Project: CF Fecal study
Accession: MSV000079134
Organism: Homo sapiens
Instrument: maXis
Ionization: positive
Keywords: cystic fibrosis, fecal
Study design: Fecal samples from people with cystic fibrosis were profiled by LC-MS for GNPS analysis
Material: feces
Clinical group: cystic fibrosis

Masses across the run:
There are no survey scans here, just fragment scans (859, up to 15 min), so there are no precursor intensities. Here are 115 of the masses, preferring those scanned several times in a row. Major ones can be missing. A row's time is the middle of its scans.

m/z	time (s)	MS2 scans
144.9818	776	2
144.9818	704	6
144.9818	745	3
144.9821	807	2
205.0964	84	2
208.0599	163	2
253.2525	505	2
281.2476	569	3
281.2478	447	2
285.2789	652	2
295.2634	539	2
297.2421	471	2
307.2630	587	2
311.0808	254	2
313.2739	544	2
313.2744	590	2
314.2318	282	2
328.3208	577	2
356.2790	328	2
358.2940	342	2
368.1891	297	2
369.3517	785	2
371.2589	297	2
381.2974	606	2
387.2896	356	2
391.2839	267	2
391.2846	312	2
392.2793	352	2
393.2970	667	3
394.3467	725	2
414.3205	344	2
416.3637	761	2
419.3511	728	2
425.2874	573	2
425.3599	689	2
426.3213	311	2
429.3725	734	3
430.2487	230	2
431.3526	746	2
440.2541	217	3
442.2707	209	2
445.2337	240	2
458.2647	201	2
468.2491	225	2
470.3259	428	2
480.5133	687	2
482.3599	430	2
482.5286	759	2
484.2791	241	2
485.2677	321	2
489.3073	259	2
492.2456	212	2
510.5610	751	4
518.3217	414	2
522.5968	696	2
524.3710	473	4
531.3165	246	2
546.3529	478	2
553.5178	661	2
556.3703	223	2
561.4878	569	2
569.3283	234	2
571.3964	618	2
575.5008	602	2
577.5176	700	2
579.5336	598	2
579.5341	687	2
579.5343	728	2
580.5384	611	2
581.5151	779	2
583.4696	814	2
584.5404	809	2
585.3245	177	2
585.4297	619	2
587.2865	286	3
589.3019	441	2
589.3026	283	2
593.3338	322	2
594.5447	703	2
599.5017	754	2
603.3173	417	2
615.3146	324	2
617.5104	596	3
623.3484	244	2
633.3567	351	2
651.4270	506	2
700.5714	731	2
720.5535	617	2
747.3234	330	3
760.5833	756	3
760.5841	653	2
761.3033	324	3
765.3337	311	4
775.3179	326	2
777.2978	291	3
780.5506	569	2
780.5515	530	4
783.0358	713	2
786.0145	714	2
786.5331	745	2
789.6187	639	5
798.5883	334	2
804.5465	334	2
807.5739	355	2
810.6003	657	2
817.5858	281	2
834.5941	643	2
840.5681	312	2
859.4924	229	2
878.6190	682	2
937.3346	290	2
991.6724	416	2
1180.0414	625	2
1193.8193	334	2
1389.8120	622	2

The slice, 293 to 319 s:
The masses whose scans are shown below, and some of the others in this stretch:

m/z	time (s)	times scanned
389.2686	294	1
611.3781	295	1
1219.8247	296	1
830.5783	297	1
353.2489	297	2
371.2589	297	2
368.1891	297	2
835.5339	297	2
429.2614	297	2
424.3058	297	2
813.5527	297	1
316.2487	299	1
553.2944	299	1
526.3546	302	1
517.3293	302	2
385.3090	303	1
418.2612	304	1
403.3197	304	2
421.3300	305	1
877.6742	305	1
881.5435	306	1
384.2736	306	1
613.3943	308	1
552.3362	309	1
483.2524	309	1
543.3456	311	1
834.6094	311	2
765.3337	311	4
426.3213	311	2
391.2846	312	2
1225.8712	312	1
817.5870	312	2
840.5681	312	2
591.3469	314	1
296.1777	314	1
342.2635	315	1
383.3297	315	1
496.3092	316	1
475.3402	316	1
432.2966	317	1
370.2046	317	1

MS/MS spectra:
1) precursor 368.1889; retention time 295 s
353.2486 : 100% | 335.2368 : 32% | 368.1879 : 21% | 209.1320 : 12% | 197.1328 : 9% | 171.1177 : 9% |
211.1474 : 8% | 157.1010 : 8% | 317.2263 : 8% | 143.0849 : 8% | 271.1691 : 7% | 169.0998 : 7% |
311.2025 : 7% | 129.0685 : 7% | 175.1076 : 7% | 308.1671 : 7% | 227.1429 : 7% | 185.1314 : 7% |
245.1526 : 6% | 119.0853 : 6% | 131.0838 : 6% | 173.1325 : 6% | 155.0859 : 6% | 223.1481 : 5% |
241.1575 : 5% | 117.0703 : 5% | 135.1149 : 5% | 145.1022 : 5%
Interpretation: Ion formula C19H30NO4S+; adduct and structure open. A better scan would help confirm this. Much of the strong signal is not assigned to this ion.

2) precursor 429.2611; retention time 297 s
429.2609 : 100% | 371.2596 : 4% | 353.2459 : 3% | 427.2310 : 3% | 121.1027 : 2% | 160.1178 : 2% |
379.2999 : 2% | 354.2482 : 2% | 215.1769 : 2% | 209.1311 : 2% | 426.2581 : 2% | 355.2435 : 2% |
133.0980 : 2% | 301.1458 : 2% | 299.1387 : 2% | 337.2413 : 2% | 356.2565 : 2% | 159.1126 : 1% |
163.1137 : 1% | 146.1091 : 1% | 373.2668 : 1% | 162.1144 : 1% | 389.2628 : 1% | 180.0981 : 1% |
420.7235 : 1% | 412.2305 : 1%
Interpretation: Best ion formula, uncertain: C24H38NaO5+.

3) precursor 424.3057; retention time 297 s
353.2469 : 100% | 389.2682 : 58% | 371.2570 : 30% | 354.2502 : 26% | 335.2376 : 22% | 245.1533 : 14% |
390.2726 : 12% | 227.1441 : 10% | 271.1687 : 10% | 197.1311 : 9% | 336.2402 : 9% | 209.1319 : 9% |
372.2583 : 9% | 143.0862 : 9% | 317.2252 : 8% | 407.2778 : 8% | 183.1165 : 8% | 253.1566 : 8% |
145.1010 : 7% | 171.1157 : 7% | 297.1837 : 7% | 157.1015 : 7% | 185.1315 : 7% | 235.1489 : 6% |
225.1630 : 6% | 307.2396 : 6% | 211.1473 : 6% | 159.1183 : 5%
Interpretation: Tentatively 7-Ketodeoxycholic acid, CC(CCC(=O)O)C1CCC2C3C(=O)CC4CC(O)CCC4(C)C3CC(O)C12C (C24H38O5, [M+NH4]+). Confidence 0.65.
Fragment ions:
  407.2778: C24H39O5+ (loss of NH3)
  389.2682: C24H37O4+ (loss of H2O + NH3)
  371.2570: C24H35O3+ (loss of 2 H2O + NH3)
  353.2469: C24H33O2+
  335.2376: C24H31O+
  307.2396: C23H31+
  225.1630: C17H21+
  211.1473: C16H19+
  209.1319: C16H17+
  197.1311: C15H17+
  185.1315: C14H17+
  183.1165: C14H15+
  171.1157: C13H15+
  157.1015: C12H13+
  145.1010: C11H13+
  143.0862: C11H11+
Structure candidates for C24H38O5 [M+NH4]+, most likely first:
  7-Ketodeoxycholic acid, CC(CCC(=O)O)C1CCC2C3C(=O)CC4CC(O)CCC4(C)C3CC(O)C12C 65%
  not listed 35%

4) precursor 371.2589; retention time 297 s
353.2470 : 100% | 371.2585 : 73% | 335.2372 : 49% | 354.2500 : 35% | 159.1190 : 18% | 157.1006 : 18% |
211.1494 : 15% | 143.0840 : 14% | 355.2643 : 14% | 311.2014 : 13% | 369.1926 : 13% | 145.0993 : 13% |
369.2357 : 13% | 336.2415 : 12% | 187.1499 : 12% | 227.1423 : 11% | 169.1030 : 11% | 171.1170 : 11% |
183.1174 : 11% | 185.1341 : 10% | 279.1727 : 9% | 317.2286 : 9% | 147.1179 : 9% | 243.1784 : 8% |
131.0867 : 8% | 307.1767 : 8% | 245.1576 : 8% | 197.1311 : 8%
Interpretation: Comes out with scan 3, and the two masses fit one molecule, C24H38O5, as [M+NH4]+ there and [M+H-2H2O]+ here. That would make the ion C24H35O3+.
Fragment ions:
  371.2585: C24H35O3+ precursor
  353.2470: C24H33O2+ (loss of H2O)
  335.2372: C24H31O+ (loss of 2 H2O)
  311.2014: C21H27O2+ (loss of C3H8O)
  227.1423: C16H19O+
  197.1311: C15H17+
  183.1174: C14H15+
  171.1170: C13H15+
  157.1006: C12H13+

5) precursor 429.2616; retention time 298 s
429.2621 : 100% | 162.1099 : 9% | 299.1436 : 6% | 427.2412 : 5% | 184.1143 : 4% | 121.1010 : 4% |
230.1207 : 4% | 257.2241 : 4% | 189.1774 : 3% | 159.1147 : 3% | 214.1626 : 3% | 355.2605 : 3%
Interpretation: Appears at about the same time as scan 3, and the two masses fit one molecule, C24H38O5, as [M+NH4]+ there and [M+Na]+ here. The ion is then C24H38NaO5+.

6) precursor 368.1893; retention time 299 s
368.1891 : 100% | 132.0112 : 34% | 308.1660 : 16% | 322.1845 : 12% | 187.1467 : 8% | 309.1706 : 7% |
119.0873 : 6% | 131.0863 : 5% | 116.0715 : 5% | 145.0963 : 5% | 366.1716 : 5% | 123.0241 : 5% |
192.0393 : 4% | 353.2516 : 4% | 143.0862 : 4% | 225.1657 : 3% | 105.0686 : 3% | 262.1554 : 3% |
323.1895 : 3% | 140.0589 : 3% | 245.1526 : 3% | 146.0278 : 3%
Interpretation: Ion C19H30NO4S+, likely [M+H]+ of C19H29NO4S; structure open. Confidence 0.84.
Fragment ions:
  368.1891: C19H30NO4S+ precursor
  322.1845: C18H28NO2S+ (loss of CH2O2)
  308.1660: C17H26NO2S+ (loss of C2H4O2)
  245.1526: C16H21O2+
  225.1657: C14H25S+
  187.1467: C14H19+
  143.0862: C11H11+
  132.0112: C4H6NO2S+
  105.0686: C8H9+

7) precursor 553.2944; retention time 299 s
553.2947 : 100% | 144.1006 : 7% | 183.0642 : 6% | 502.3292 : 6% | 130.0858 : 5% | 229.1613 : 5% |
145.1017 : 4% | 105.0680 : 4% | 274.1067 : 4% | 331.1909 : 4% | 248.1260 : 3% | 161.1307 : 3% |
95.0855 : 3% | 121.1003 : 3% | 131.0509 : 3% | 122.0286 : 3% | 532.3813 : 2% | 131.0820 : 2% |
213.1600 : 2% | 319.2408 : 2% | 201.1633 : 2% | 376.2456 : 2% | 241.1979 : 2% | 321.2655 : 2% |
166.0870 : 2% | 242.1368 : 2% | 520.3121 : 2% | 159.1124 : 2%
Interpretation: Low-mass fragments fit 166.0870 C9H12NO2+, 145.1017 C11H13+, 121.1003 C9H13+, 95.0855 C7H11+.

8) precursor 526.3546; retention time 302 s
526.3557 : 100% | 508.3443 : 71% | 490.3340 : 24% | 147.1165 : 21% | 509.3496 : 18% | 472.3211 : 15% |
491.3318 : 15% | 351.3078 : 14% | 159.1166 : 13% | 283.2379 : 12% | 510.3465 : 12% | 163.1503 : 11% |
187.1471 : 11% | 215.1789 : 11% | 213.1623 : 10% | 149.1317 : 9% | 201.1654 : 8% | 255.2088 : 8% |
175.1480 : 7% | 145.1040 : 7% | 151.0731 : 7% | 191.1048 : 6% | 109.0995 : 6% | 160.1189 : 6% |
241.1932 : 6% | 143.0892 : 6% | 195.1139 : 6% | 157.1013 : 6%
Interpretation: Ion C29H52NO5S+, likely [M+H]+ of C29H51NO5S; structure open. Confidence 0.84. Class: Steroids and steroid derivatives.
Fragment ions:
  526.3557: C29H52NO5S+ precursor
  508.3443: C29H50NO4S+ (loss of H2O)
  490.3340: C29H48NO3S+ (loss of 2 H2O)
  351.3078: C23H43S+
  255.2088: C19H27+
  241.1932: C18H25+
  215.1789: C16H23+
  213.1623: C16H21+
  201.1654: C12H25S+
  187.1471: C14H19+
  175.1480: C13H19+
  159.1166: C12H15+
  157.1013: C12H13+
  149.1317: C11H17+
  147.1165: C11H15+
  145.1040: C8H17S+
  143.0892: C8H15S+

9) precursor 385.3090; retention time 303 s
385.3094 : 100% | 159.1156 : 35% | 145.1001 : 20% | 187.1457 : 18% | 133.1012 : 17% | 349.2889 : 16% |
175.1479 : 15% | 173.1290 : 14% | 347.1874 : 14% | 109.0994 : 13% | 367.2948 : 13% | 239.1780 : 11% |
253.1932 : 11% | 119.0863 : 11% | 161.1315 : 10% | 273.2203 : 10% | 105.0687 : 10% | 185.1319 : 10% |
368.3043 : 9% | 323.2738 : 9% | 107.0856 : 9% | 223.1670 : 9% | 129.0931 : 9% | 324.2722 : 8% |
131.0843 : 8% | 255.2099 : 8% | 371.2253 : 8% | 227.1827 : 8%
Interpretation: Best ion formula, uncertain: C26H41O2+. Confidence 0.87.
Fragment ions:
  385.3094: C26H41O2+ precursor
  368.3043: C26H40O+•
  349.2889: C26H37+ (loss of 2 H2O)
  323.2738: C24H35+ (loss of C2H6O2)
  273.2203: C19H29O+
  255.2099: C19H27+
  253.1932: C19H25+
  239.1780: C18H23+
  185.1319: C14H17+
  175.1479: C13H19+
  161.1315: C12H17+
  159.1156: C12H15+
  145.1001: C11H13+
  133.1012: C10H13+
  131.0843: C10H11+
  107.0856: C8H11+
  105.0687: C8H9+

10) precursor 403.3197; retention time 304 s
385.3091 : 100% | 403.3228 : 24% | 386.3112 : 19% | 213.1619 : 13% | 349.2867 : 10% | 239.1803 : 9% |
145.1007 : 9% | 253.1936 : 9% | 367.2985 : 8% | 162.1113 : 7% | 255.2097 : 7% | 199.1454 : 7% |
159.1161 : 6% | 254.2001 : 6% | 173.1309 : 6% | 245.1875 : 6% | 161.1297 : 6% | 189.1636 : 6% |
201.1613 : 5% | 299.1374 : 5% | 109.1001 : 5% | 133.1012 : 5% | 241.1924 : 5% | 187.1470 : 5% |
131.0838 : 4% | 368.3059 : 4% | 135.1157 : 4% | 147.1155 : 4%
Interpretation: Tentatively CC(CCC(O)CCO)C1CCC2C3C(O)CC4CC(O)CCC4(C)C3CC(O)C12C or a related isomer (C26H46O5, [M+H-2H2O]+). Confidence 0.64.
Fragment ions:
  403.3228: C26H43O3+ precursor
  385.3091: C26H41O2+ (loss of H2O)
  367.2985: C26H39O+ (loss of 2 H2O)
  349.2867: C26H37+ (loss of 3 H2O)
  255.2097: C19H27+
  189.1636: C14H21+
  187.1470: C14H19+
  159.1161: C12H15+
  147.1155: C11H15+
  145.1007: C11H13+
  135.1157: C10H15+
  133.1012: C10H13+
  109.1001: C8H13+

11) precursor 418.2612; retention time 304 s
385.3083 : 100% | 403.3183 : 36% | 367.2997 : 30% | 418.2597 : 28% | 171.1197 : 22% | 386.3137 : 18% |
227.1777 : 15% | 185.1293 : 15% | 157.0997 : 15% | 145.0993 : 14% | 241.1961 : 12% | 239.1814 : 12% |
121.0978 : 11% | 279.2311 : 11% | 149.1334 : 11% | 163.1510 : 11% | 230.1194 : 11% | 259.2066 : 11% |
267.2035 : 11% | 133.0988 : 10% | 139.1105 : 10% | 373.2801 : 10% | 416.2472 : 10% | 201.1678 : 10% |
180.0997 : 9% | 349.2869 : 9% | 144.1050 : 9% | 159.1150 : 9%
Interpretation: Unassigned.

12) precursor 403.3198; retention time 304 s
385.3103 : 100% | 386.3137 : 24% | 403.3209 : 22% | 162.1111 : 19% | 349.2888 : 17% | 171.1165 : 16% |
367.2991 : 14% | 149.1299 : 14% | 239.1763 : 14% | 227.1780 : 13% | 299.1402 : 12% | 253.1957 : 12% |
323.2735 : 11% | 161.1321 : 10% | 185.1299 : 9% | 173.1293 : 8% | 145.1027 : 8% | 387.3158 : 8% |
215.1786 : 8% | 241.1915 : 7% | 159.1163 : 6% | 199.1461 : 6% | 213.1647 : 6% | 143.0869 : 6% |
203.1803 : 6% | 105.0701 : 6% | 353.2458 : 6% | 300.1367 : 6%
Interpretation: Ion formula C26H43O3+; adduct and structure open. A better scan would help confirm this. Confidence 0.96.
Fragment ions:
  403.3209: C26H43O3+ precursor
  385.3103: C26H41O2+ (loss of H2O)
  367.2991: C26H39O+ (loss of 2 H2O)
  349.2888: C26H37+ (loss of 3 H2O)
  323.2735: C24H35+
  227.1780: C17H23+
  215.1786: C16H23+
  213.1647: C16H21+
  203.1803: C15H23+
  171.1165: C13H15+
  161.1321: C12H17+
  159.1163: C12H15+
  105.0701: C8H9+
Structure candidates for C26H46O5 [M+H-2H2O]+, most likely first:
  CC(CCC(O)CCO)C1CCC2C3C(O)CC4CC(O)CCC4(C)C3CC(O)C12C 14%
  not listed 86%

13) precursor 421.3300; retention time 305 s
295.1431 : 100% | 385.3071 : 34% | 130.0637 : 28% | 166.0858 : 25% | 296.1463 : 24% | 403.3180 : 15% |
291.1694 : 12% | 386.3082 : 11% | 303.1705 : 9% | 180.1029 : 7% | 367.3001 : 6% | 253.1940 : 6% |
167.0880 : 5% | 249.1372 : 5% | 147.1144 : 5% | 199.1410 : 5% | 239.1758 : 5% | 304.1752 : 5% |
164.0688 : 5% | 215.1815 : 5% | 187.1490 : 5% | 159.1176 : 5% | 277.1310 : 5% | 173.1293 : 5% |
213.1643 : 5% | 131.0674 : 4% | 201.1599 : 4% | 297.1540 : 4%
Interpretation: Appears at about the same time as scan 10, and the two masses fit one molecule, C26H46O5, as [M+H-2H2O]+ there and [M+H-H2O]+ here. That would make the ion C26H45O4+.

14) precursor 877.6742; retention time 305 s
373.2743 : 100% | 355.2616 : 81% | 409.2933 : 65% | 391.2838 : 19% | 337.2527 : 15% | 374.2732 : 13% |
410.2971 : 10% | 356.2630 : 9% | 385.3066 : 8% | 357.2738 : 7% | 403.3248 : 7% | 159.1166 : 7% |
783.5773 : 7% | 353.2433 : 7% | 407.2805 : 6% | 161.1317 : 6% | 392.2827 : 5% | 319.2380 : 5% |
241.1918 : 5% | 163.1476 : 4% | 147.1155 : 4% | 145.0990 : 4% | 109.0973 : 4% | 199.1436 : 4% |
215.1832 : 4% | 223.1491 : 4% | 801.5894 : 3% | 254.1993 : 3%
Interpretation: Best ion formula, uncertain: C52H93O10+. A better scan would help confirm this. Confidence 0.90.
Fragment ions:
  409.2933: C24H41O5+
  407.2805: C24H39O5+
  391.2838: C24H39O4+
  373.2743: C24H37O3+
  355.2616: C24H35O2+
  337.2527: C24H33O+
  163.1476: C12H19+
  161.1317: C12H17+
  159.1166: C12H15+
  147.1155: C11H15+
Structure candidates for C26H46O5 [2M+H]+, most likely first:
  CC(O)C(O)CCC(C)C1CCC2C3C(O)CC4CC(O)CCC4(C)C3CC(O)C12C 17%
  CC(CCC(O)CCO)C1CCC2C3C(O)CC4CC(O)CCC4(C)C3CC(O)C12C 9%
  not listed 74%

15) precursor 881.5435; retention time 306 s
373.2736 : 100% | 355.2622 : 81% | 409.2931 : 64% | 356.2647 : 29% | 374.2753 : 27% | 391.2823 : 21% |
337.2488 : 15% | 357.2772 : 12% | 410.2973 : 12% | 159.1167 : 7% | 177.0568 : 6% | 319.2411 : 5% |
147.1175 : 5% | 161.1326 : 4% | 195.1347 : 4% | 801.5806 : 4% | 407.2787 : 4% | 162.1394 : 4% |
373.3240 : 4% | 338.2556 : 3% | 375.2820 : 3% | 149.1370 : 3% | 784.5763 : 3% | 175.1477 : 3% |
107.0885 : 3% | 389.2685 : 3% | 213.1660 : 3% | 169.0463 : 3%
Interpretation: Best ion formula, uncertain: C49H78NaO12+. Another ion of the same compound would help confirm this. Confidence 0.52.
Fragment ions:
  373.2736: C24H37O3+
  337.2488: C22H34NaO+
  319.2411: C24H31+
  195.1347: C10H20NaO2+
  161.1326: C12H17+
  159.1167: C12H15+
  147.1175: C11H15+

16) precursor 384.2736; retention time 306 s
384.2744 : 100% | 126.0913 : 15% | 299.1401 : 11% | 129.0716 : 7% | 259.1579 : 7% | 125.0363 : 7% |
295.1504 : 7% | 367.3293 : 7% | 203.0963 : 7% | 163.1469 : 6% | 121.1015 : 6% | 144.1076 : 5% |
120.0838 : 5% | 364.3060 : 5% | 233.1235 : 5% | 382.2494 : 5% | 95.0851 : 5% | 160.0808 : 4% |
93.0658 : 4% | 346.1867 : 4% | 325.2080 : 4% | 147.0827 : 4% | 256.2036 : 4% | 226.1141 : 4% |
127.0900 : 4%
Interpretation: Best ion formula, uncertain: C21H38NO5+. A better scan would help confirm this.

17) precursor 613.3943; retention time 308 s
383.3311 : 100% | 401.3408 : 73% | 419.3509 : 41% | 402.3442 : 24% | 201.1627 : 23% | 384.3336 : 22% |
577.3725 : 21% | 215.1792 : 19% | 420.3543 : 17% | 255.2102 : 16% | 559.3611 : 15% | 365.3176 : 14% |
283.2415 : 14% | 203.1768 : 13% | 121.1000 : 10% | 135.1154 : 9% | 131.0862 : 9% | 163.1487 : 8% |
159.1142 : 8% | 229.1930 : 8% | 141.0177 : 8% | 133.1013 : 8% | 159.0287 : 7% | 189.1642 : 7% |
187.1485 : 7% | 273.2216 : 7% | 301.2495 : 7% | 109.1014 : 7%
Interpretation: Ion C33H57O10+, likely [M+H]+ of C33H56O10; structure open. Confidence 0.73.
Fragment ions:
  577.3725: C33H53O8+ (loss of 2 H2O)
  559.3611: C33H51O7+ (loss of 3 H2O)
  419.3509: C27H47O3+
  401.3408: C27H45O2+
  383.3311: C27H43O+
  283.2415: C21H31+
  273.2216: C19H29O+
  255.2102: C19H27+
  215.1792: C16H23+
  201.1627: C15H21+
  189.1642: C14H21+
  187.1485: C14H19+
  163.1487: C12H19+
  159.0287: C6H7O5+
  141.0177: C6H5O4+
  133.1013: C10H13+
  131.0862: C10H11+
  121.1000: C9H13+
  109.1014: C8H13+

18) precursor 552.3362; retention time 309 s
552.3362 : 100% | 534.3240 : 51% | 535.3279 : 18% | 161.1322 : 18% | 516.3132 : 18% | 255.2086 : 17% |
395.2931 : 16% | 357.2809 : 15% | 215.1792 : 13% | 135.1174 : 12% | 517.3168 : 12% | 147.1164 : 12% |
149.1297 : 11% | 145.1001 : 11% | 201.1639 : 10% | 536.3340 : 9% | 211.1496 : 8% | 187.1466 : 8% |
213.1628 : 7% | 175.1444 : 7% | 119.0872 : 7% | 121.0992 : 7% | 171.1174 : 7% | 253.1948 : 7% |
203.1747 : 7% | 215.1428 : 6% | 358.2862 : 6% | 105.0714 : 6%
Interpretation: Best ion formula, uncertain: C30H50NO6S+. Confidence 0.52.
Fragment ions:
  534.3240: C30H48NO5S+ (loss of H2O)
  516.3132: C30H46NO4S+ (loss of 2 H2O)
  395.2931: C27H39O2+
  357.2809: C21H41O2S+
  255.2086: C19H27+
  253.1948: C19H25+
  215.1792: C16H23+
  215.1428: C15H19O+
  213.1628: C16H21+
  201.1639: C15H21+
  187.1466: C14H19+
  171.1174: C13H15+
  161.1322: C12H17+
  147.1164: C11H15+
  145.1001: C11H13+
  135.1174: C10H15+

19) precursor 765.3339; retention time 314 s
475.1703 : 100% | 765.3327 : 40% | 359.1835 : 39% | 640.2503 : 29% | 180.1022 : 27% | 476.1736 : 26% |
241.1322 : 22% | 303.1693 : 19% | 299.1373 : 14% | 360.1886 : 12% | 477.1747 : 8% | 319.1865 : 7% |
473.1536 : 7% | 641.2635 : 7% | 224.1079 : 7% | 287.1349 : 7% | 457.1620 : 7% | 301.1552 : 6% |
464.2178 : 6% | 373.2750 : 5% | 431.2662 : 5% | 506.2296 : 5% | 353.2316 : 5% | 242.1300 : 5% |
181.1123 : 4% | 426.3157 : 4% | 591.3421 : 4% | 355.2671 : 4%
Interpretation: Ion C39H49N4O12+, likely [M+H]+ of C39H48N4O12; structure open. A better scan would help confirm this. Confidence 0.71.
Fragment ions:
  765.3327: C39H49N4O12+ precursor
  591.3421: C35H47N2O6+
  475.1703: C23H27N2O9+
  473.1536: C23H25N2O9+
  464.2178: C26H30N3O5+
  319.1865: C14H27N2O6+
  303.1693: C17H23N2O3+
  301.1552: C17H21N2O3+
  299.1373: C17H19N2O3+
  241.1322: C15H17N2O+
  224.1079: C15H14NO+
  180.1022: C10H14NO2+

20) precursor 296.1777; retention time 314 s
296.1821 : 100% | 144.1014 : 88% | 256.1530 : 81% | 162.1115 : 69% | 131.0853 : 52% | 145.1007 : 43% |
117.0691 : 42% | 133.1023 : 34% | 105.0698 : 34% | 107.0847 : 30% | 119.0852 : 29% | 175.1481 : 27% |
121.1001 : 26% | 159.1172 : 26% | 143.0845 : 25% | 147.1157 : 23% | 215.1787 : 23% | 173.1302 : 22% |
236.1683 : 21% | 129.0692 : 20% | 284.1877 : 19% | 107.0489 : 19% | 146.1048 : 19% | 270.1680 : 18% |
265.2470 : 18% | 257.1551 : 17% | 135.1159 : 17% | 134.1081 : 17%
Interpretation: Low-mass fragments fit 159.1172 C12H15+, 145.1007 C11H13+, 135.1159 C10H15+, 131.0853 C10H11+, 119.0852 C9H11+, 117.0691 C9H9+, 107.0847 C8H11+, 105.0698 C8H9+.

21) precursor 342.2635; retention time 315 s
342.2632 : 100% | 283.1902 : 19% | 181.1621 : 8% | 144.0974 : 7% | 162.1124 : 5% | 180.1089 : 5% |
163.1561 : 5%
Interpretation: Ion formula C19H36NO4+; adduct and structure open.

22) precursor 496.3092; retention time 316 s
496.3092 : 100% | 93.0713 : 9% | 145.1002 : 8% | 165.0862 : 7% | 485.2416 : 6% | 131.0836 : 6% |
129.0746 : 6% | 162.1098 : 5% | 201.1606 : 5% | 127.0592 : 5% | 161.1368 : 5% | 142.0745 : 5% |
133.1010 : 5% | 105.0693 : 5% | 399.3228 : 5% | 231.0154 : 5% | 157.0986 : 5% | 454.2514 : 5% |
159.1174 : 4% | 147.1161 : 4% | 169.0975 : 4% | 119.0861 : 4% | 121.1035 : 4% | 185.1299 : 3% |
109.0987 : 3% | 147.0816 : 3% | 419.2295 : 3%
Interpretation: Best ion formula, uncertain: C27H46NO5S+.

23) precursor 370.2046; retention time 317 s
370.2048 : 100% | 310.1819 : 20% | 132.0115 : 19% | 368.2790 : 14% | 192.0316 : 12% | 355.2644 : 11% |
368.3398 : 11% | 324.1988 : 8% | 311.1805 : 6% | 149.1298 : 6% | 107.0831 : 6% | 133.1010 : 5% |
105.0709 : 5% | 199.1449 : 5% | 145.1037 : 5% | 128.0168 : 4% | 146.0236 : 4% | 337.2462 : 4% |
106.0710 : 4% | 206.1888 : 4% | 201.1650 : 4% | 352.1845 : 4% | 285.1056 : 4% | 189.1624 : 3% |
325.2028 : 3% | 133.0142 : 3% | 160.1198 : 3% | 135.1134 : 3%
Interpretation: Best ion formula, uncertain: C19H32NO4S+.

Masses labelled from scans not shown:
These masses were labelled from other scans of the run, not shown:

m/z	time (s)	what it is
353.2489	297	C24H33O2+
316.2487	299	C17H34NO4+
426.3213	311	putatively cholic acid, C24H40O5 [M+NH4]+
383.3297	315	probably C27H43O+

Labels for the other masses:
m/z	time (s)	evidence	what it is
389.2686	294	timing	probably [M+H-H2O]+ of the molecule that gives 424.3058 (tentatively 7-Ketodeoxycholic acid)
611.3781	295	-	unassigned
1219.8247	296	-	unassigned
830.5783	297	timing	probably [2M+NH4]+ of the molecule that gives 424.3058 (tentatively 7-Ketodeoxycholic acid)
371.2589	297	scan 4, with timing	probably [M+H-2H2O]+ of the molecule that gives 424.3058 (tentatively 7-Ketodeoxycholic acid)
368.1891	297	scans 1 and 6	probably C19H29NO4S [M+H]+
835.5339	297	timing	probably [2M+Na]+ of the molecule that gives 424.3058 (tentatively 7-Ketodeoxycholic acid)
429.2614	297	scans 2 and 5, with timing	probably [M+Na]+ of the molecule that gives 424.3058 (tentatively 7-Ketodeoxycholic acid)
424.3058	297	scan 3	tentatively 7-Ketodeoxycholic acid, C24H38O5 [M+NH4]+
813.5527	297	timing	probably [2M+H]+ of the molecule that gives 424.3058 (tentatively 7-Ketodeoxycholic acid)
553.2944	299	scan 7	unassigned
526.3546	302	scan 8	probably C29H51NO5S [M+H]+
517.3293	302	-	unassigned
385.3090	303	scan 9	tentatively C26H41O2+
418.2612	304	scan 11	unassigned
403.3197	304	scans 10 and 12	tentatively CC(CCC(O)CCO)C1CCC2C3C(O)CC4CC(O)CCC4(C)C3CC(O)C12C or an isomer, C26H46O5 [M+H-2H2O]+
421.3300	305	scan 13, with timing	probably [M+H-H2O]+ of the molecule that gives 403.3197 (C26H46O5)
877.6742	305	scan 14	tentatively C52H93O10+
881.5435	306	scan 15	tentatively C49H78NaO12+
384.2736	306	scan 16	tentatively C21H38NO5+
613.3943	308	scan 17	probably C33H56O10 [M+H]+
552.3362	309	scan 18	tentatively C30H50NO6S+
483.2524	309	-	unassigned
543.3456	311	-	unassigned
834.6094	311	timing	probably [2M+NH4]+ of the molecule that gives 426.3213 (putatively cholic acid)
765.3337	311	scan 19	probably C39H48N4O12 [M+H]+
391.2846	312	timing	probably [M+H-H2O]+ of the molecule that gives 426.3213 (putatively cholic acid)
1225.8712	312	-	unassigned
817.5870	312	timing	probably [2M+H]+ of the molecule that gives 426.3213 (putatively cholic acid)
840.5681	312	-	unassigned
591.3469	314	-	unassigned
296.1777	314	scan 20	unassigned
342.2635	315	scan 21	probably C19H36NO4+
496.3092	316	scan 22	tentatively C27H46NO5S+
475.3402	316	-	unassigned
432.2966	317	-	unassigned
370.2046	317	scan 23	tentatively C19H32NO4S+

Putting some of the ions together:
- At 297 s, 7 masses probably come from one molecule, tentatively 7-Ketodeoxycholic acid (C24H38O5): 424.3058 [M+NH4]+, 429.2614 [M+Na]+, 389.2686 [M+H-H2O]+, 371.2589 [M+H-2H2O]+, 813.5527 [2M+H]+, 835.5339 [2M+Na]+ and 830.5783 [2M+NH4]+.
- At 304 s, 2 masses probably come from one molecule, tentatively CC(CCC(O)CCO)C1CCC2C3C(O)CC4CC(O)CCC4(C)C3CC(O)C12C or an isomer (C26H46O5): 403.3197 [M+H-2H2O]+ and 421.3300 [M+H-H2O]+.
- At 311 s, 4 masses probably come from one molecule, putatively cholic acid (C24H40O5): 426.3213 [M+NH4]+, 391.2846 [M+H-H2O]+, 817.5870 [2M+H]+ and 834.6094 [2M+NH4]+.